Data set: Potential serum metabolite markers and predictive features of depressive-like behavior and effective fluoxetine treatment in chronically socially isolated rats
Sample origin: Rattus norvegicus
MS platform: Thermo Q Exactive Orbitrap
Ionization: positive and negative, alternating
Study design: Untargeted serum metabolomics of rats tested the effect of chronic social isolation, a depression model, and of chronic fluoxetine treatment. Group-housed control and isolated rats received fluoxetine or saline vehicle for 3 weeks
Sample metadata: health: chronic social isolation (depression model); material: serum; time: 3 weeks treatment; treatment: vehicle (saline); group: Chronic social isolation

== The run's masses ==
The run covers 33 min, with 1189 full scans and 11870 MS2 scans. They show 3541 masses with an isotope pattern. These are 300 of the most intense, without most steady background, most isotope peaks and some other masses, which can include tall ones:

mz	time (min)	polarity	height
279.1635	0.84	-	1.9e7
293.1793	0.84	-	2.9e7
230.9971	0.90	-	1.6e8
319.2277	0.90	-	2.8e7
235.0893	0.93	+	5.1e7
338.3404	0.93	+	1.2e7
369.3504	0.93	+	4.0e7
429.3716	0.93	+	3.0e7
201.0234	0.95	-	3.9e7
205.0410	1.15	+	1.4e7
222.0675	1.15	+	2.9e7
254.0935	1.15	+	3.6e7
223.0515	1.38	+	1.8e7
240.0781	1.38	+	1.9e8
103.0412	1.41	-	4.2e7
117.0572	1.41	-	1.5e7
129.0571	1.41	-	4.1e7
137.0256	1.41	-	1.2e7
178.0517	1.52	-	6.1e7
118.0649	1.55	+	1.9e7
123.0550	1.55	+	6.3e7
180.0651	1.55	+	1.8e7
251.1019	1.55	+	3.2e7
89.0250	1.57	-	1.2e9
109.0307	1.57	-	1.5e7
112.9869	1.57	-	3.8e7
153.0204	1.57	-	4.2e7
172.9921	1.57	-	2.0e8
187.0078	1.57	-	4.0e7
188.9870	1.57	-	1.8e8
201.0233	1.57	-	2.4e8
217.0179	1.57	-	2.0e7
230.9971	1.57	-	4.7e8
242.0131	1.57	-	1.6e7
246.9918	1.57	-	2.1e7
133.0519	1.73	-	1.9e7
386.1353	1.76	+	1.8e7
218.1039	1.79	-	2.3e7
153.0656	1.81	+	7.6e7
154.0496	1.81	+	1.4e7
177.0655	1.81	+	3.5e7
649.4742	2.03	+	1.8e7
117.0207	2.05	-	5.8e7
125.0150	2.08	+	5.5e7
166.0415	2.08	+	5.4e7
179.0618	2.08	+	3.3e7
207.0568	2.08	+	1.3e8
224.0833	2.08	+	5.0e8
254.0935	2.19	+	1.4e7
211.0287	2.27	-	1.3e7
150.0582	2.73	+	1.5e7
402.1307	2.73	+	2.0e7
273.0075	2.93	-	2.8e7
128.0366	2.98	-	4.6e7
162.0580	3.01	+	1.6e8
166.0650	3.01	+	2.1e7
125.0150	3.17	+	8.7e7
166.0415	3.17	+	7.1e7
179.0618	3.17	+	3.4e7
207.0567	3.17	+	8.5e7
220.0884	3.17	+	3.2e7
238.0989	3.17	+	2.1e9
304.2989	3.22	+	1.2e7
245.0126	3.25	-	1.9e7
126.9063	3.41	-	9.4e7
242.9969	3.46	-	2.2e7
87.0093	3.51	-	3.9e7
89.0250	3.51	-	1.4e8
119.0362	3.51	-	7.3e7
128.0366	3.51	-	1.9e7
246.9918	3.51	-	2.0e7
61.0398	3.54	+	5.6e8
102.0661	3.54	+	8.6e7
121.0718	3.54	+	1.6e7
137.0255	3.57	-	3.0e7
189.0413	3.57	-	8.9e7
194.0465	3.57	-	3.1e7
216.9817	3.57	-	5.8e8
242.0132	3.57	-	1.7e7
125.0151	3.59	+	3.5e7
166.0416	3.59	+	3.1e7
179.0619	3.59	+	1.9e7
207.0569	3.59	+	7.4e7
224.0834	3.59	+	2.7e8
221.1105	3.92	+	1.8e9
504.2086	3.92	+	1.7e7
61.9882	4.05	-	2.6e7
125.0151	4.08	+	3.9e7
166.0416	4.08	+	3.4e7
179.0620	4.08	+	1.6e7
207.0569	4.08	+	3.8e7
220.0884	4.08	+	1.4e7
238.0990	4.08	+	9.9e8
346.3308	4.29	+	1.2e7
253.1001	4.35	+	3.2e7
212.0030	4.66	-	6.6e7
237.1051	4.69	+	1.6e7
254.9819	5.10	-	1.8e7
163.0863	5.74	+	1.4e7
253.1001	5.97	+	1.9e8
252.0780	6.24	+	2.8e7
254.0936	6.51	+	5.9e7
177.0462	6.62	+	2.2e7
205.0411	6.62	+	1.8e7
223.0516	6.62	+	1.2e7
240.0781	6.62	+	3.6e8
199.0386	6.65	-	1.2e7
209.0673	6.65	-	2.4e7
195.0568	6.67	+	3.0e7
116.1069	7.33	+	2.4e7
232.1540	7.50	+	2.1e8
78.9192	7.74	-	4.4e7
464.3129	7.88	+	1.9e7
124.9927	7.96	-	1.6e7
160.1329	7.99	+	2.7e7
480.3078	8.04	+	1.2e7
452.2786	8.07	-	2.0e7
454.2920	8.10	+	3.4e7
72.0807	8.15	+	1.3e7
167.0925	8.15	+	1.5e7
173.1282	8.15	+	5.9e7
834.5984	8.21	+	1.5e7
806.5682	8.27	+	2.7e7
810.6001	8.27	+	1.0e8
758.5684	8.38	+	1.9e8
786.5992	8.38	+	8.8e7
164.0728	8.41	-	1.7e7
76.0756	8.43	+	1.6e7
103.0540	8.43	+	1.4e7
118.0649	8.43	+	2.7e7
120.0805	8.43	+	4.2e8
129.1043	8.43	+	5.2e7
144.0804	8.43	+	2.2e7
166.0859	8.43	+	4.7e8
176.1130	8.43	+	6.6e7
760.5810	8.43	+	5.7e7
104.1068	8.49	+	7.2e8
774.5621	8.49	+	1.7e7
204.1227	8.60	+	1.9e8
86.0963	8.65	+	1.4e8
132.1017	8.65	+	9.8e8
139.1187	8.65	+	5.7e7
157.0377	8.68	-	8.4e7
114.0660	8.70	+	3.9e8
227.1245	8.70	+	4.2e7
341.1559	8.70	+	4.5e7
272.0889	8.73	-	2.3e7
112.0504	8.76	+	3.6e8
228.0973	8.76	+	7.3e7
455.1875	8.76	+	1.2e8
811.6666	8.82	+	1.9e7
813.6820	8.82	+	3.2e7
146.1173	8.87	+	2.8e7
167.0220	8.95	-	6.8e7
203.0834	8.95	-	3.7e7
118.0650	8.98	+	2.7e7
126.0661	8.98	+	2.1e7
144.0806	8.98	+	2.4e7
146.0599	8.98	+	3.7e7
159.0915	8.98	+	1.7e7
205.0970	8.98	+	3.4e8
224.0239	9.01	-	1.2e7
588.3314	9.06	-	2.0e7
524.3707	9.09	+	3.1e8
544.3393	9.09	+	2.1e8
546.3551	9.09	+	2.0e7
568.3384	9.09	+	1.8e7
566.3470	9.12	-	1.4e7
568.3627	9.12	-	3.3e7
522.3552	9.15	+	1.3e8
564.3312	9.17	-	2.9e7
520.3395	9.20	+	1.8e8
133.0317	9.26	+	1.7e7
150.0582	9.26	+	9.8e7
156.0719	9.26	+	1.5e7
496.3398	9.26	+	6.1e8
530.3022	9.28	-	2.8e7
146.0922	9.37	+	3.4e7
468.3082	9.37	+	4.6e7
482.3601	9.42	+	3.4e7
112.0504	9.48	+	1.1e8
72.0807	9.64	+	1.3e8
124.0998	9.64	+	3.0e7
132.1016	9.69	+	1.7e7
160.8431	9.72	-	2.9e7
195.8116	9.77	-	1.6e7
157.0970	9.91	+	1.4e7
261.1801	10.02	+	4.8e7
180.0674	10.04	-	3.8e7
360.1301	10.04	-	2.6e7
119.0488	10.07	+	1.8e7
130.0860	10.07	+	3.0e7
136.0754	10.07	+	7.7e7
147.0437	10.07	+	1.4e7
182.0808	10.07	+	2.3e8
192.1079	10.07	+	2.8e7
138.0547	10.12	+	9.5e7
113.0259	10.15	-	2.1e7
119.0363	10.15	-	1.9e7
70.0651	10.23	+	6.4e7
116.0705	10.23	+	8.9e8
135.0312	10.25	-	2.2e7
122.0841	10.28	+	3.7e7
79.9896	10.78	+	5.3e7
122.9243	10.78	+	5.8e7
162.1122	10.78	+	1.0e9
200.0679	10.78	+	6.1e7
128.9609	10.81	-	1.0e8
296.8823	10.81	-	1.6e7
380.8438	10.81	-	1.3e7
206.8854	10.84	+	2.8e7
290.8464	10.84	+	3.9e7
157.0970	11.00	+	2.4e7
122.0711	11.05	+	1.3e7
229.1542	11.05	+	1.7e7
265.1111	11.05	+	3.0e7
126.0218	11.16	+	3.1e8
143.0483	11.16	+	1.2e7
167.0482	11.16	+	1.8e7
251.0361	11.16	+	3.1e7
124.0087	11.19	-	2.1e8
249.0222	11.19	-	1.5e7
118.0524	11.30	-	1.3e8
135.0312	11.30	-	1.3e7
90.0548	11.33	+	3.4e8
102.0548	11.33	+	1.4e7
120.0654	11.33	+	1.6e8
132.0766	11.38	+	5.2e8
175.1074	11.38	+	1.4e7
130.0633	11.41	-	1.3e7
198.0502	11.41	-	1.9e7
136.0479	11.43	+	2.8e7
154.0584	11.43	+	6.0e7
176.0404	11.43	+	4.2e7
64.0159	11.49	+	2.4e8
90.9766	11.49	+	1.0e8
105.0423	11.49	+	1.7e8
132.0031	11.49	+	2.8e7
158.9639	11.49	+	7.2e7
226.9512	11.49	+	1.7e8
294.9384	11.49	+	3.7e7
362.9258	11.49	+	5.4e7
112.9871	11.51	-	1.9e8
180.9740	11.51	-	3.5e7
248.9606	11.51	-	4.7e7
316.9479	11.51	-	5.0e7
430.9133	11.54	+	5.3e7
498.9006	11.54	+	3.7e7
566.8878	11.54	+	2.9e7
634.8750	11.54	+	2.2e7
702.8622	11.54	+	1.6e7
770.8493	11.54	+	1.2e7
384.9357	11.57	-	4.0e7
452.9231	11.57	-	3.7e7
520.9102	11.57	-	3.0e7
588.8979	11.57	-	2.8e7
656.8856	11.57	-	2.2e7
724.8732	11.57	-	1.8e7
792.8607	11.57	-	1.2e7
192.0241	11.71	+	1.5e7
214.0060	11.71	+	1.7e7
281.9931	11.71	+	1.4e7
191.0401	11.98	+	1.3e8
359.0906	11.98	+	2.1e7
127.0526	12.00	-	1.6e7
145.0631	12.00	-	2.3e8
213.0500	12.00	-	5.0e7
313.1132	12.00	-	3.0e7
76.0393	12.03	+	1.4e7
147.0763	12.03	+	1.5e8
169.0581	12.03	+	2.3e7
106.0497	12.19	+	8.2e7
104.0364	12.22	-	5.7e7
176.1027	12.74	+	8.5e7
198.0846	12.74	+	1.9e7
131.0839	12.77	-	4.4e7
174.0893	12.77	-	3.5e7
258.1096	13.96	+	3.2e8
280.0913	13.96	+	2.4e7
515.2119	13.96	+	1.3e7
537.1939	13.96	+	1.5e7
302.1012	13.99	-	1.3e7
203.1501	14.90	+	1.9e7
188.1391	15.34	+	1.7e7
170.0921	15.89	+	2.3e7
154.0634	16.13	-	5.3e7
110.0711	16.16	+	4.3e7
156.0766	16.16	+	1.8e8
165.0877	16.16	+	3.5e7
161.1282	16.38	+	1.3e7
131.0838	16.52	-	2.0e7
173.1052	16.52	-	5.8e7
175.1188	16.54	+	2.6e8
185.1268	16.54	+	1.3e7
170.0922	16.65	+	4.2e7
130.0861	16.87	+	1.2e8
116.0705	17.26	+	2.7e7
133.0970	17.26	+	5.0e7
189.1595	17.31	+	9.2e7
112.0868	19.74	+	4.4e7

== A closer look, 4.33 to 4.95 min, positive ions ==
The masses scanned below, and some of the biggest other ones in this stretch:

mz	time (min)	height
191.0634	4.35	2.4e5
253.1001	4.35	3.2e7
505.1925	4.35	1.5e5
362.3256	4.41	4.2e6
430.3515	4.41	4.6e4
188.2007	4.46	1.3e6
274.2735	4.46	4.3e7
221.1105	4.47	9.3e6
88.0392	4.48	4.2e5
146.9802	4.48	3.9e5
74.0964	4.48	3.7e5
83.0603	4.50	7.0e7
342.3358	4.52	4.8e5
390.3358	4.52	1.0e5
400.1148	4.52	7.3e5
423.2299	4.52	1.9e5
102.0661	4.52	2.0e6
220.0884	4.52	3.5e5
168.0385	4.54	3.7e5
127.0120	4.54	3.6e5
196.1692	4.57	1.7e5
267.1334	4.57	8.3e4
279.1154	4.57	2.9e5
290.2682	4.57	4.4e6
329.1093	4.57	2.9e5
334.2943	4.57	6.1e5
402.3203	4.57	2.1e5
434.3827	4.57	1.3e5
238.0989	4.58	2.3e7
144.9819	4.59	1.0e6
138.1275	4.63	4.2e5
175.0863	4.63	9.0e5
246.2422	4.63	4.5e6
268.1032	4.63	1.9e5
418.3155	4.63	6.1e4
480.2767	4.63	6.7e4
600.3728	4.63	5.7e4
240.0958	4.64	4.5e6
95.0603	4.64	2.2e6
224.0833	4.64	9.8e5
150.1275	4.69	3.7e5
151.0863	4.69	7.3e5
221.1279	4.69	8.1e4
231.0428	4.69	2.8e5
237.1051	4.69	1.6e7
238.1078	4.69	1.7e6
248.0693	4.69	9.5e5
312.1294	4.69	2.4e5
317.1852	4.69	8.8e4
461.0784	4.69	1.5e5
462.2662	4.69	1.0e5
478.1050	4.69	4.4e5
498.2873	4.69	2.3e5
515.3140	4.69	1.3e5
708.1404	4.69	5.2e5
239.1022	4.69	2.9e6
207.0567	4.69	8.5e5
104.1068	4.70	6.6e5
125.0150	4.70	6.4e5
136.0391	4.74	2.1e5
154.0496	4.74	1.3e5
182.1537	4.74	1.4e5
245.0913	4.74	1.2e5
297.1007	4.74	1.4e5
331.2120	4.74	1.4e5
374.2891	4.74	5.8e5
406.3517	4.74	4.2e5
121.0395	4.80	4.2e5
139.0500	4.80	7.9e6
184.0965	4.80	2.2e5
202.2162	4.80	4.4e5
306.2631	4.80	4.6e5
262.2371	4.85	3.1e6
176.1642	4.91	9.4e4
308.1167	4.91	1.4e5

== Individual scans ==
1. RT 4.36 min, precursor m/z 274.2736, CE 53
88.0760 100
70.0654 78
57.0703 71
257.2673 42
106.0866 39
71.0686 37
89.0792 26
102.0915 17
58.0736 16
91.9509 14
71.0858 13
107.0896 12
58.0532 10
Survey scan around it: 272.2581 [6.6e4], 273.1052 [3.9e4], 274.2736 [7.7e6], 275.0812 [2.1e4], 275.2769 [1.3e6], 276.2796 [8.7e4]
Composition C16H36NO2+; not identified further.
Fragment ions: 71.0858 C5H11+; 57.0703 C4H9+

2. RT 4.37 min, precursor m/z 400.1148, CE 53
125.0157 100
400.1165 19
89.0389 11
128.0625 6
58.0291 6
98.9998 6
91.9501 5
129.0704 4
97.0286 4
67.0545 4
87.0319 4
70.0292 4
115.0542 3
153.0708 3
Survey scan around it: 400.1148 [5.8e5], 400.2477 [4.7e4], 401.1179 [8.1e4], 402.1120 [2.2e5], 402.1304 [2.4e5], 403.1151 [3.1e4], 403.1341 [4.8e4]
Tentative formulas, best first: C18H23ClNO7+ 0.73. Top candidate: [M+H]+ of C18H22ClNO7. If C18H23ClNO7+: fragment formulas: 129.0704 C10H9+, 125.0157 C7H6Cl+, 98.9998 C5H4Cl+, 97.0286 C5H5O2+, 89.0389 C7H5+, 67.0545 C5H7+, 58.0291 C2H4NO+.

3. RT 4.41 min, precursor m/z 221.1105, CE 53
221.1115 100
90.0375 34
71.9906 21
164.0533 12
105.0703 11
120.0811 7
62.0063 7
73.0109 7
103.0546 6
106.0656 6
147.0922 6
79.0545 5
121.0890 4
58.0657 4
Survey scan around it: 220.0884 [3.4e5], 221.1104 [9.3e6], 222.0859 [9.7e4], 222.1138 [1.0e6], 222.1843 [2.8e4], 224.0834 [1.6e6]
[M+H]+ of Xylazine (C12H16N2S); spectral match. Cc1cccc(C)c1NC1=NCCCS1. Class: Benzenoids / Benzene and substituted derivatives.
Fragment ions: 221.1115 precursor; 164.0533 C9H10NS+ (loss of C3H7N); 147.0922 C9H11N2+ (loss of C3H6S); 121.0890 C8H11N+•; 120.0811 C8H10N+ (*Nc1c(C)cccc1C); 106.0656 C7H8N+; 105.0703 C8H9+ (*c1c(C)cccc1C); 103.0546 C8H7+; 90.0375 C3H8NS+; 73.0109 C3H5S+; 71.9906 C2H2NS+; 62.0063 CH4NS+; 58.0657 C3H8N+

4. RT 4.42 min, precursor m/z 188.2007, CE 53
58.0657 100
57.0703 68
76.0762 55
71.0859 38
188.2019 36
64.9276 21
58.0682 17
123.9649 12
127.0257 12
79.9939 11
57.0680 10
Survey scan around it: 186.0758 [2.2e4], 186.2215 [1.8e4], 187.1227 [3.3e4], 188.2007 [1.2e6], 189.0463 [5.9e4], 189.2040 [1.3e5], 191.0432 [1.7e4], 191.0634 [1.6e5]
Likely formula C11H25NO ([M+H]+, ion C11H26NO+). Likely class: Organonitrogen compounds.
Fragment ions: 188.2019 precursor; 76.0762 C3H10NO+; 71.0859 C5H11+; 58.0657 C3H8N+; 57.0703 C4H9+

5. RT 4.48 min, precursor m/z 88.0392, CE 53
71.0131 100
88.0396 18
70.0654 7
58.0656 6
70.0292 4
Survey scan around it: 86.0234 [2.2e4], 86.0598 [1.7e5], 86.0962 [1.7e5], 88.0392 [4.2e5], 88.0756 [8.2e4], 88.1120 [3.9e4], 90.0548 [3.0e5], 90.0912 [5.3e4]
Composition C3H6NO2+; not identified further.
Fragment ions: 88.0396 precursor; 71.0131 C3H3O2+ (loss of NH3)

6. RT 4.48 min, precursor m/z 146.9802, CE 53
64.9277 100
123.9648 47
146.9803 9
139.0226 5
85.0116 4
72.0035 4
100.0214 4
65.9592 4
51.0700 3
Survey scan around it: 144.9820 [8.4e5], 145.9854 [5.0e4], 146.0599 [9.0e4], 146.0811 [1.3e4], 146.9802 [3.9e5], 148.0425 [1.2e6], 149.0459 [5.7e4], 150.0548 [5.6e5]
Likely inorganic or metal-containing ion.

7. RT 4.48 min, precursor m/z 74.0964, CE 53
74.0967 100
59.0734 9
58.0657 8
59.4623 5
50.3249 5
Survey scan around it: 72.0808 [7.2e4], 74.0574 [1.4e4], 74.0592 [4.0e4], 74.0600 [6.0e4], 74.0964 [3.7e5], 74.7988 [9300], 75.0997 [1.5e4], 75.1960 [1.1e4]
Composition C4H12N+; not identified further. Likely class: Organonitrogen compounds.
Fragment ions: 74.0967 precursor; 58.0657 C3H8N+ (loss of CH4)

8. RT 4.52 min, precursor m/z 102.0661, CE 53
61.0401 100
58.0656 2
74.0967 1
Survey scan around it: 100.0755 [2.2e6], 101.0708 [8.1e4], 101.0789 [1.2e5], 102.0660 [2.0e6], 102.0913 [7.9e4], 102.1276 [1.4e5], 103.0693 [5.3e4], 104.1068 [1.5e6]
Composition C3H8N3O+; not identified further.

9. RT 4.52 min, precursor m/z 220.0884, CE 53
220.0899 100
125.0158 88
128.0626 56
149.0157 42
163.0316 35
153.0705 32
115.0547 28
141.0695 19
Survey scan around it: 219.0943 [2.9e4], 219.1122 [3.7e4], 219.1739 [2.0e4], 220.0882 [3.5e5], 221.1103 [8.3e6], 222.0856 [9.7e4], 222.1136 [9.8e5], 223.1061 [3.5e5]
Composition C13H15ClN+; not identified further. Likely class: Benzene and substituted derivatives.
Fragment ions: 220.0899 precursor; 163.0316 C10H8Cl+ (loss of C3H7N); 149.0157 C9H6Cl+ (loss of C4H9N); 141.0695 C11H9+ (loss of C2H6ClN); 128.0626 C10H8+•; 125.0158 C7H6Cl+ (loss of C6H9N); 115.0547 C9H7+

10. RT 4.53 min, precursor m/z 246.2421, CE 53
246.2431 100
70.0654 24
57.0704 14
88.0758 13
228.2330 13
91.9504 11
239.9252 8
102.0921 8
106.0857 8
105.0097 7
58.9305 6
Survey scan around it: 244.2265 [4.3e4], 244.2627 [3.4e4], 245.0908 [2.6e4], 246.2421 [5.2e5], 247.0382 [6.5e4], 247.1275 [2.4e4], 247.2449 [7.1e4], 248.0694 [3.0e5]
Composition C14H32NO2+; not identified further.
Fragment ions: 246.2431 precursor; 228.2330 C14H30NO+ (loss of H2O); 57.0704 C4H9+

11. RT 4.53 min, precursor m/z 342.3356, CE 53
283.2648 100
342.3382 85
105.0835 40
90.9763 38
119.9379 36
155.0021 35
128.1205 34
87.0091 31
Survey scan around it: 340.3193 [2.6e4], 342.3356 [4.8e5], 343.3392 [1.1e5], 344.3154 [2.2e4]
Ion formula probably C21H44NO2+.

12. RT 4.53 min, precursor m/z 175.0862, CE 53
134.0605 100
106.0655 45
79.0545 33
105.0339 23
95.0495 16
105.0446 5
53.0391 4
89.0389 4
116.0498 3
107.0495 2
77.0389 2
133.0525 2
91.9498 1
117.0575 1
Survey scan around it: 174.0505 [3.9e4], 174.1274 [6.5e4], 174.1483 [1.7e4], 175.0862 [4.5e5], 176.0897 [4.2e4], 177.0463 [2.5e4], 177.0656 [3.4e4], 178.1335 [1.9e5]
Composition C10H11N2O+; not identified further.
Fragment ions: 134.0605 C8H8NO+ (loss of C2H3N); 106.0655 C7H8N+ (loss of C3H3NO); 105.0446 C6H5N2+ (loss of C4H6O); 105.0339 C7H5O+ (loss of C3H6N2); 95.0495 C6H7O+ (loss of C4H4N2); 79.0545 C6H7+ (loss of C4H4N2O)

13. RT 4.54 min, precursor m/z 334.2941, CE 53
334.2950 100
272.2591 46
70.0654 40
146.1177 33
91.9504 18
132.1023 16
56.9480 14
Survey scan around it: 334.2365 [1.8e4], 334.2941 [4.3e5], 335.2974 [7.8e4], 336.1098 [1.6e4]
Likely 2-[2-[decyl-[2-(2-hydroxyethoxy)ethyl]amino]ethoxy]ethanol, CCCCCCCCCCN(CCOCCO)CCOCCO or a close isomer (C18H39NO4, [M+H]+).
Fragment ions: 334.2950 precursor; 272.2591 C16H34NO2+ (loss of C2H6O2); 146.1177 C7H16NO2+; 132.1023 C6H14NO2+; 70.0654 C4H8N+

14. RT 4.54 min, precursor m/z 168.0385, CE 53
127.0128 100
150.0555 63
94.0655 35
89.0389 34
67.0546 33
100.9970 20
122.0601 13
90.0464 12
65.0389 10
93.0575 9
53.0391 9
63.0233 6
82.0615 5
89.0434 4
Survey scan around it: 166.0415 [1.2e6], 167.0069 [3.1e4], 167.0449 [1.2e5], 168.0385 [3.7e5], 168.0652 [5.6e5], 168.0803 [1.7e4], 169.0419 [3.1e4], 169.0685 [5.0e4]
Composition C9H9ClN+; not identified further. The selected precursor is its M+2 isotope peak. The spectrum may be mixed.

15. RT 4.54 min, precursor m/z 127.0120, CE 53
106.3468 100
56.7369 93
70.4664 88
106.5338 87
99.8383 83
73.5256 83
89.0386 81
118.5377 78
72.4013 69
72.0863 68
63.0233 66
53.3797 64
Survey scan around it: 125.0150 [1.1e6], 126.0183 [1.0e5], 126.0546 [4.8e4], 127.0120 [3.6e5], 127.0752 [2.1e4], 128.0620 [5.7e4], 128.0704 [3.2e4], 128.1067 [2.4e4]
Ion formula probably C7H6Cl+. The selected precursor is its M+2 isotope peak.

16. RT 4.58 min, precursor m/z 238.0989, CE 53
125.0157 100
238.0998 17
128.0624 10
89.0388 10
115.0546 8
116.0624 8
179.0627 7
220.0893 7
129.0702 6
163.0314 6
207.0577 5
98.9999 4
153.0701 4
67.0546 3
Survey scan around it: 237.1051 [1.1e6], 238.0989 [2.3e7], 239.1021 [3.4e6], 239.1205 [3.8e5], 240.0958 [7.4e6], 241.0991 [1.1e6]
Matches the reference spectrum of Ketamine. Formula C13H16ClNO, ion [M+H]+, structure CNC1(c2ccccc2Cl)CCCCC1=O. Belongs to Benzene and substituted derivatives.
Fragment ions: 238.0998 precursor; 163.0314 C10H8Cl+ (loss of C3H9NO); 129.0702 C10H9+; 125.0157 C7H6Cl+ chlorobenzyl; 115.0546 C9H7+; 98.9999 C5H4Cl+; 89.0388 C7H5+; 67.0546 C5H7+

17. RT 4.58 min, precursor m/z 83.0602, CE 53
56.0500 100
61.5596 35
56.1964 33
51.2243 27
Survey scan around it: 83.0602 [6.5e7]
Likely formula C4H6N2 ([M+H]+, ion C4H7N2+). This scan alone may not settle the call.
Candidates for C4H6N2 [M+H]+, with the chance of each: Fomepizole, Cc1cn[nH]c1 0.34; 4-methylimidazole, Cc1cnc[nH]1 0.06; other 0.60
Fragment ions: 56.0500 C3H6N+ (loss of HCN)

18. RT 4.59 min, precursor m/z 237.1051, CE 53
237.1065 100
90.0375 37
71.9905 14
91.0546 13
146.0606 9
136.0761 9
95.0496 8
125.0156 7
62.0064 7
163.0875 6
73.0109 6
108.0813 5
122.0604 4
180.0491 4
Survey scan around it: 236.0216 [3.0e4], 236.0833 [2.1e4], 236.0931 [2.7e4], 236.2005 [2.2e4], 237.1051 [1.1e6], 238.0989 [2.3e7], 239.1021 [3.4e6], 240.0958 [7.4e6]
Tentatively 4-(5,6-dihydro-4H-1,3-thiazin-2-ylamino)-3,5-dimethylphenol, Cc1cc(O)cc(C)c1NC1=NCCCS1 or a related isomer (C12H16N2OS, [M+H]+).
Candidates for C12H16N2OS [M+H]+, with the chance of each: 4-(5,6-dihydro-4H-1,3-thiazin-2-ylamino)-3,5-dimethylphenol, Cc1cc(O)cc(C)c1NC1=NCCCS1 0.41; 3-(5,6-dihydro-4H-1,3-thiazin-2-ylamino)-2,4-dimethylphenol, Cc1ccc(O)c(C)c1NC1=NCCCS1 0.14; other 0.45
Fragment ions: 237.1065 precursor; 180.0491 C9H10NOS+ (loss of C3H7N); 163.0875 C9H11N2O+ (loss of C3H6S); 146.0606 C9H8NO+ (loss of C3H9NS); 136.0761 C8H10NO+; 122.0604 C7H8NO+; 108.0813 C7H10N+; 95.0496 C6H7O+; 91.0546 C7H7+; 90.0375 C3H8NS+; 73.0109 C3H5S+; 71.9905 C2H2NS+; 62.0064 CH4NS+

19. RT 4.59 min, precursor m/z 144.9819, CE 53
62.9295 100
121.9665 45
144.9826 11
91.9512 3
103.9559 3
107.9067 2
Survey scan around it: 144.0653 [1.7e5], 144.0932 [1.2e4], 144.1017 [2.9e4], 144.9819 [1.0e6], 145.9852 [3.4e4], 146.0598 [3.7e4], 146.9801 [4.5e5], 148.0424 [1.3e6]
Likely inorganic or metal-containing ion.

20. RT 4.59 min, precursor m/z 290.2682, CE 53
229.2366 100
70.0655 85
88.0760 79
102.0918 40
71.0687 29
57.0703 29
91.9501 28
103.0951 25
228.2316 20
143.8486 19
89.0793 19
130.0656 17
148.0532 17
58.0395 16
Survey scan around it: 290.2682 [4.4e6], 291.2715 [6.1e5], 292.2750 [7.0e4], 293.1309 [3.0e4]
Ion formula probably C16H36NO3+.

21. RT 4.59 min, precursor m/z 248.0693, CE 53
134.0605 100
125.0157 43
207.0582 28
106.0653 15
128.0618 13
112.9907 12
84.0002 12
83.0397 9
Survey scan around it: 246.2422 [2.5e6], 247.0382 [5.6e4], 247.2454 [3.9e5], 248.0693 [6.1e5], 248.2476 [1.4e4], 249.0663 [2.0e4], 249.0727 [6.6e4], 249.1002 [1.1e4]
Ion C11H11ClN5+; neutral C11H10ClN5, RDBE 9; structure open.
Fragment ions: 125.0157 C7H6Cl+; 112.9907 C4H2ClN2+; 106.0653 C7H8N+

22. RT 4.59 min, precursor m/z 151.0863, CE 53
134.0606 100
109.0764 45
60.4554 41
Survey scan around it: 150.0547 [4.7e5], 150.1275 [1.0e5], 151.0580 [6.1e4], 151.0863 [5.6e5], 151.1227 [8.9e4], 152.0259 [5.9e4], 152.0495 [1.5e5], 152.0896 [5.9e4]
Likely formula C8H10N2O ([M+H]+, ion C8H11N2O+).
Fragment ions: 134.0606 C8H8NO+ (loss of NH3); 109.0764 C6H9N2+ (loss of C2H2O)

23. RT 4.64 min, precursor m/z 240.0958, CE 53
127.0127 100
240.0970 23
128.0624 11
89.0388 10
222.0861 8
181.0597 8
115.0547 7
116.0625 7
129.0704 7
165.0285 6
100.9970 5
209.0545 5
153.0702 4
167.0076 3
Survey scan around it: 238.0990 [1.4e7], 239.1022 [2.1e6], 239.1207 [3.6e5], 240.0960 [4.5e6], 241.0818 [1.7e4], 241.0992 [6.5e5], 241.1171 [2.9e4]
Composition C13H17ClNO+; not identified further. The selected precursor is its M+2 isotope peak.

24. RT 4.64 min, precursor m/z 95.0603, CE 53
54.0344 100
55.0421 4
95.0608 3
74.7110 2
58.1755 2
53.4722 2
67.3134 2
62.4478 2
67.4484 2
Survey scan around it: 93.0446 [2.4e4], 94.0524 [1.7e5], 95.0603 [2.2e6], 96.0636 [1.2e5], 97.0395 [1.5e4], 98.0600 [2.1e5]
Composition C5H7N2+; not identified further. May be an in-source fragment.
Fragment ions: 95.0608 precursor; 54.0344 C3H4N+ (loss of C2H3N)

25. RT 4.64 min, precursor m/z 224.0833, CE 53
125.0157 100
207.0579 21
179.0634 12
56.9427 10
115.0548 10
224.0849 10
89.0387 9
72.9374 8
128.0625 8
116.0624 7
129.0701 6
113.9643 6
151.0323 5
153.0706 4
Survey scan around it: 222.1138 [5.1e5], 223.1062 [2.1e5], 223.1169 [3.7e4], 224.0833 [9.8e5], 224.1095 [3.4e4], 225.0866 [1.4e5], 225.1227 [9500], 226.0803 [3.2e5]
Composition C12H15ClNO+; not identified further. Likely class: Benzene and substituted derivatives.
Fragment ions: 224.0849 precursor; 207.0579 C12H12ClO+ (loss of NH3); 179.0634 C11H12Cl+ (loss of CH3NO); 151.0323 C9H8Cl+ (loss of C3H7NO); 129.0701 C10H9+ (loss of C2H6ClNO); 125.0157 C7H6Cl+ (loss of C5H9NO); 115.0548 C9H7+; 89.0387 C7H5+

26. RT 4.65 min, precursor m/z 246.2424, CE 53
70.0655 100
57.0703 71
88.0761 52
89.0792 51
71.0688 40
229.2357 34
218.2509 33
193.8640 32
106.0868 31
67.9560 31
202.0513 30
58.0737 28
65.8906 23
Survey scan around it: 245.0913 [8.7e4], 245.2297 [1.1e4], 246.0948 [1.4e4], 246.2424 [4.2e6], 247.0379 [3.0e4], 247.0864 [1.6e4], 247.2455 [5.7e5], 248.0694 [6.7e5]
Composition C14H32NO2+; not identified further.

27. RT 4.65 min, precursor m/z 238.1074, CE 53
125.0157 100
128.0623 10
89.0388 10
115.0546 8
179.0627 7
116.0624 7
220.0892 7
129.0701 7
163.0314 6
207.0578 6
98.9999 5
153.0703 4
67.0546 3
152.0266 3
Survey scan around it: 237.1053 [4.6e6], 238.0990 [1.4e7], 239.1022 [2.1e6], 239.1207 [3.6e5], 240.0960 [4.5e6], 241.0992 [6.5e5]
Unknown. The spectrum may be mixed.

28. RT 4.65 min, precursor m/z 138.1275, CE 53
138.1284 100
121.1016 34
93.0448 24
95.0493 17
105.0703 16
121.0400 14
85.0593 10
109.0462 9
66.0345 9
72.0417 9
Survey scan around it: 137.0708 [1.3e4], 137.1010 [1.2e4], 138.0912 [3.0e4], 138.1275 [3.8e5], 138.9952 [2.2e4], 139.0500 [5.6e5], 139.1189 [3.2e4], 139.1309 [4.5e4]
Composition C9H16N+; not identified further.

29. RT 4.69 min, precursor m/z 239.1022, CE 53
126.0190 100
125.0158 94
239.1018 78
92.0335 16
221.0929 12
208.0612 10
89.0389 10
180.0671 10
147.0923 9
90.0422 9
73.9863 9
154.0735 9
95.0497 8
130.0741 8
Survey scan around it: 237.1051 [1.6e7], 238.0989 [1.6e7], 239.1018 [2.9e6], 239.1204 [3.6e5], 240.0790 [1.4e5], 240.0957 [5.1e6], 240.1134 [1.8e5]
Composition C13H17ClNO+; not identified further. The selected precursor is its M+1 isotope peak.

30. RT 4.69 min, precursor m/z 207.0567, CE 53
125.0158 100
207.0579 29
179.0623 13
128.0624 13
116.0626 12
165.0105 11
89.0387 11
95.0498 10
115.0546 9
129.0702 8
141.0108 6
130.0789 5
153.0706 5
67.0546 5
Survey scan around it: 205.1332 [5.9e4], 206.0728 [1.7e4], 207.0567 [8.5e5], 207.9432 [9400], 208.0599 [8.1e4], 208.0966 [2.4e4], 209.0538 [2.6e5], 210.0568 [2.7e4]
Composition C12H12ClO+; not identified further.
Candidates for C12H13ClO2 [M+H-H2O]+, with the chance of each: 2-(2-chlorophenyl)-2-hydroxycyclohexan-1-one, O=C1CCCCC1(O)c1ccccc1Cl 0.15; other 0.85
Fragment ions: 207.0579 precursor; 179.0623 C11H12Cl+ (loss of CO); 165.0105 C9H6ClO+ (loss of C3H6); 153.0706 C12H9+; 141.0108 C7H6ClO+ (loss of C5H6); 129.0702 C10H9+ (loss of C2H3ClO); 128.0624 C10H8+•; 125.0158 C7H6Cl+ (loss of C5H6O); 116.0626 C9H8+•; 115.0546 C9H7+ (loss of C3H5ClO); 95.0498 C6H7O+; 89.0387 C7H5+; 67.0546 C5H7+

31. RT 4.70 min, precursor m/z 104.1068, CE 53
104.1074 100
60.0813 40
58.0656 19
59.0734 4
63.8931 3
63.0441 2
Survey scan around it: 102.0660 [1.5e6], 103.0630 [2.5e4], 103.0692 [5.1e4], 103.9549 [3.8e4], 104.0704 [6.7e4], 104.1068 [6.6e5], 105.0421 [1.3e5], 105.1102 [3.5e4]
C5H14NO, seen as [M]+; assigned to Choline, C[N+](C)(C)CCO. Likely class: Organonitrogen compounds.
Candidates for C5H14NO [M]+, with the chance of each: Choline, C[N+](C)(C)CCO 0.92; other 0.08
Fragment ions: 104.1074 precursor; 60.0813 C3H10N+ protonated trimethylamine; 58.0656 C3H8N+ dimethyliminium

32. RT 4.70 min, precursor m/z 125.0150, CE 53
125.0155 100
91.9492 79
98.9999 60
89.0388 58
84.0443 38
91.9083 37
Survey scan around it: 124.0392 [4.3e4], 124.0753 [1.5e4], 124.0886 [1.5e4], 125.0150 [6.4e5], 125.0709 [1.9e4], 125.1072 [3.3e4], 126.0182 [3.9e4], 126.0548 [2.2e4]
Composition C7H6Cl+; not identified further. This scan alone may not settle the call.

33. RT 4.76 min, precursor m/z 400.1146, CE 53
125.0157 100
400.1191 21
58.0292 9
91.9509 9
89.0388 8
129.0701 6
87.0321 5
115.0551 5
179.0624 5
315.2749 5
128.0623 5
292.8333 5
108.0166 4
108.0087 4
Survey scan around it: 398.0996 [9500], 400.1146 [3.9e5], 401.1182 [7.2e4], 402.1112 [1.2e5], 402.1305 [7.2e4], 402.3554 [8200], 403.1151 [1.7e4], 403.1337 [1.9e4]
Tentative formulas, best first: C18H23ClNO7+ 0.67; C17H23NO8P+ 0.19. If C18H23ClNO7+: fragment formulas: 179.0624 C11H12Cl+, 129.0701 C10H9+, 125.0157 C7H6Cl+, 115.0551 C9H7+, 89.0388 C7H5+.

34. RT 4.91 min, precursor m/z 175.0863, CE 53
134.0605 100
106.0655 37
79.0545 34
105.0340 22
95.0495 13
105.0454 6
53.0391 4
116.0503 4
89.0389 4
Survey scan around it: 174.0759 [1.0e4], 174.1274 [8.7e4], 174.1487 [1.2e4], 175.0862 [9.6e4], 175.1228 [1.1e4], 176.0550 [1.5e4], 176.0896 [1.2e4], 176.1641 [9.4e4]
Composition C10H11N2O+; not identified further.
Fragment ions: 134.0605 C8H8NO+ (loss of C2H3N); 116.0503 C8H6N+ (loss of C2H5NO); 106.0655 C7H8N+ (loss of C3H3NO); 105.0454 C6H5N2+ (loss of C4H6O); 105.0340 C7H5O+ (loss of C3H6N2); 95.0495 C6H7O+ (loss of C4H4N2); 79.0545 C6H7+ (loss of C4H4N2O); 53.0391 C4H5+

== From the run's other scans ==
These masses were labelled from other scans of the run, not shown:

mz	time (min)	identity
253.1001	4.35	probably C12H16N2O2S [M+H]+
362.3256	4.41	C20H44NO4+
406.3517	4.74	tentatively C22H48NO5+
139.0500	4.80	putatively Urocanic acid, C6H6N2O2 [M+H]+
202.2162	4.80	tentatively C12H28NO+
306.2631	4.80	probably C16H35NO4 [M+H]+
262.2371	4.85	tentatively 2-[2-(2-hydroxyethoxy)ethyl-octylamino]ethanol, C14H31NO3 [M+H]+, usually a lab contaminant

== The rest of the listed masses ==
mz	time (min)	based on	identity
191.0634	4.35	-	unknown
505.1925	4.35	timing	probably [2M+H]+ of the molecule that gives 253.1001 (C12H16N2O2S)
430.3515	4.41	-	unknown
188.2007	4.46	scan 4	probably C11H25NO [M+H]+
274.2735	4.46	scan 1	C16H36NO2+
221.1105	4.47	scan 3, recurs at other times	putatively Xylazine, C12H16N2S [M+H]+ (perhaps background, or a peak's tail)
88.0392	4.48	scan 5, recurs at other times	C3H6NO2+ (perhaps background, or a peak's tail)
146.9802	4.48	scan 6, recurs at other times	probably an inorganic or metal-containing ion (perhaps background, or a peak's tail)
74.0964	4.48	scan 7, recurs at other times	C4H12N+ (perhaps background, or a peak's tail)
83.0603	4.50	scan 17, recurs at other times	probably C4H6N2 [M+H]+ (perhaps background, or a peak's tail)
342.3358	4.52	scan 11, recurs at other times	tentatively C21H44NO2+ (perhaps background, or a peak's tail)
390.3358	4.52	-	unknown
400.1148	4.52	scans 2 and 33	unknown
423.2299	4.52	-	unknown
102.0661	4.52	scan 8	C3H8N3O+
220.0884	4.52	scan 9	C13H15ClN+
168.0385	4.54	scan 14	perhaps an isotope peak of C9H9ClN+
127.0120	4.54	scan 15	perhaps an isotope peak of C7H6Cl+
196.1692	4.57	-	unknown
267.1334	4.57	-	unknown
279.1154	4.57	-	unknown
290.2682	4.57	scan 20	tentatively C16H36NO3+
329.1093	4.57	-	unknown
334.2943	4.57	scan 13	likely 2-[2-[decyl-[2-(2-hydroxyethoxy)ethyl]amino]ethoxy]ethanol or an isomer, C18H39NO4 [M+H]+, usually a lab contaminant
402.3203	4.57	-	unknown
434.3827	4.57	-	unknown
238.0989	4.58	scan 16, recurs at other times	putatively Ketamine, C13H16ClNO [M+H]+ (perhaps background, or a peak's tail)
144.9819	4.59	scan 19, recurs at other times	probably an inorganic or metal-containing ion (perhaps background, or a peak's tail)
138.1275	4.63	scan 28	probably C9H16N+
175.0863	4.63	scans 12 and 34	C10H11N2O+
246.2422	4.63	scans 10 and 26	C14H32NO2+
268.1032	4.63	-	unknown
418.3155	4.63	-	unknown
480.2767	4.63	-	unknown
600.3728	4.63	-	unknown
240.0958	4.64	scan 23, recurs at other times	perhaps an isotope peak of C13H17ClNO+ (perhaps background, or a peak's tail)
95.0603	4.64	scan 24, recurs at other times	C5H7N2+ (perhaps background, or a peak's tail)
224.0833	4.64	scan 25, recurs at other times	C12H15ClNO+ (perhaps background, or a peak's tail)
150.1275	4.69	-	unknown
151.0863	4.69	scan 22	probably C8H10N2O [M+H]+
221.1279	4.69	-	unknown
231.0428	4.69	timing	probably [M+H]+ of the molecule that gives 248.0693 (C11H7ClN4)
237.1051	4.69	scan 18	tentatively 4-(5,6-dihydro-4H-1,3-thiazin-2-ylamino)-3,5-dimethylphenol or an isomer, C12H16N2OS [M+H]+
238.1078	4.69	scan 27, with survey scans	probably an isotope peak of 237.1051
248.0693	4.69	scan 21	C11H11ClN5+, which with 231.0428, 461.0784 and 478.1050 fits [M+NH4]+ of C11H7ClN4
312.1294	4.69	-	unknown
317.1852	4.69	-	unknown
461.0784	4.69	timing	probably [2M+H]+ of the molecule that gives 248.0693 (C11H7ClN4)
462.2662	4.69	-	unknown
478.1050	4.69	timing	probably [2M+NH4]+ of the molecule that gives 248.0693 (C11H7ClN4)
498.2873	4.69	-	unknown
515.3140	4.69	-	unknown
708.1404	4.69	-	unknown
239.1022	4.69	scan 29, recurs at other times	perhaps an isotope peak of C13H17ClNO+ (perhaps background, or a peak's tail)
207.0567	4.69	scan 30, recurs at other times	C12H12ClO+ (perhaps background, or a peak's tail)
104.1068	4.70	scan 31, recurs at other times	Choline, C5H14NO [M]+ (perhaps background, or a peak's tail)
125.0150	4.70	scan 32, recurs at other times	probably C7H6Cl+ (perhaps background, or a peak's tail)
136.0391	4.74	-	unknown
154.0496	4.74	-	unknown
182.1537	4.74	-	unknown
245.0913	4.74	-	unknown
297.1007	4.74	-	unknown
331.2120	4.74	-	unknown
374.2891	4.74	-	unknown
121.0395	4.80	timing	probably [M+H-H2O]+ of the molecule that gives 139.0500 (putatively Urocanic acid)
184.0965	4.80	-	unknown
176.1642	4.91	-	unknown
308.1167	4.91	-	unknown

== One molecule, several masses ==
- At 4.35 min, 2 masses probably come from one molecule, C12H16N2O2S: 253.1001 [M+H]+ and 505.1925 [2M+H]+.
- At 4.69 min, 4 masses probably come from one molecule, C11H7ClN4: 248.0693 [M+NH4]+, 231.0428 [M+H]+, 461.0784 [2M+H]+ and 478.1050 [2M+NH4]+.
- At 4.80 min, 2 masses probably come from one molecule, putatively Urocanic acid (C6H6N2O2): 139.0500 [M+H]+ and 121.0395 [M+H-H2O]+.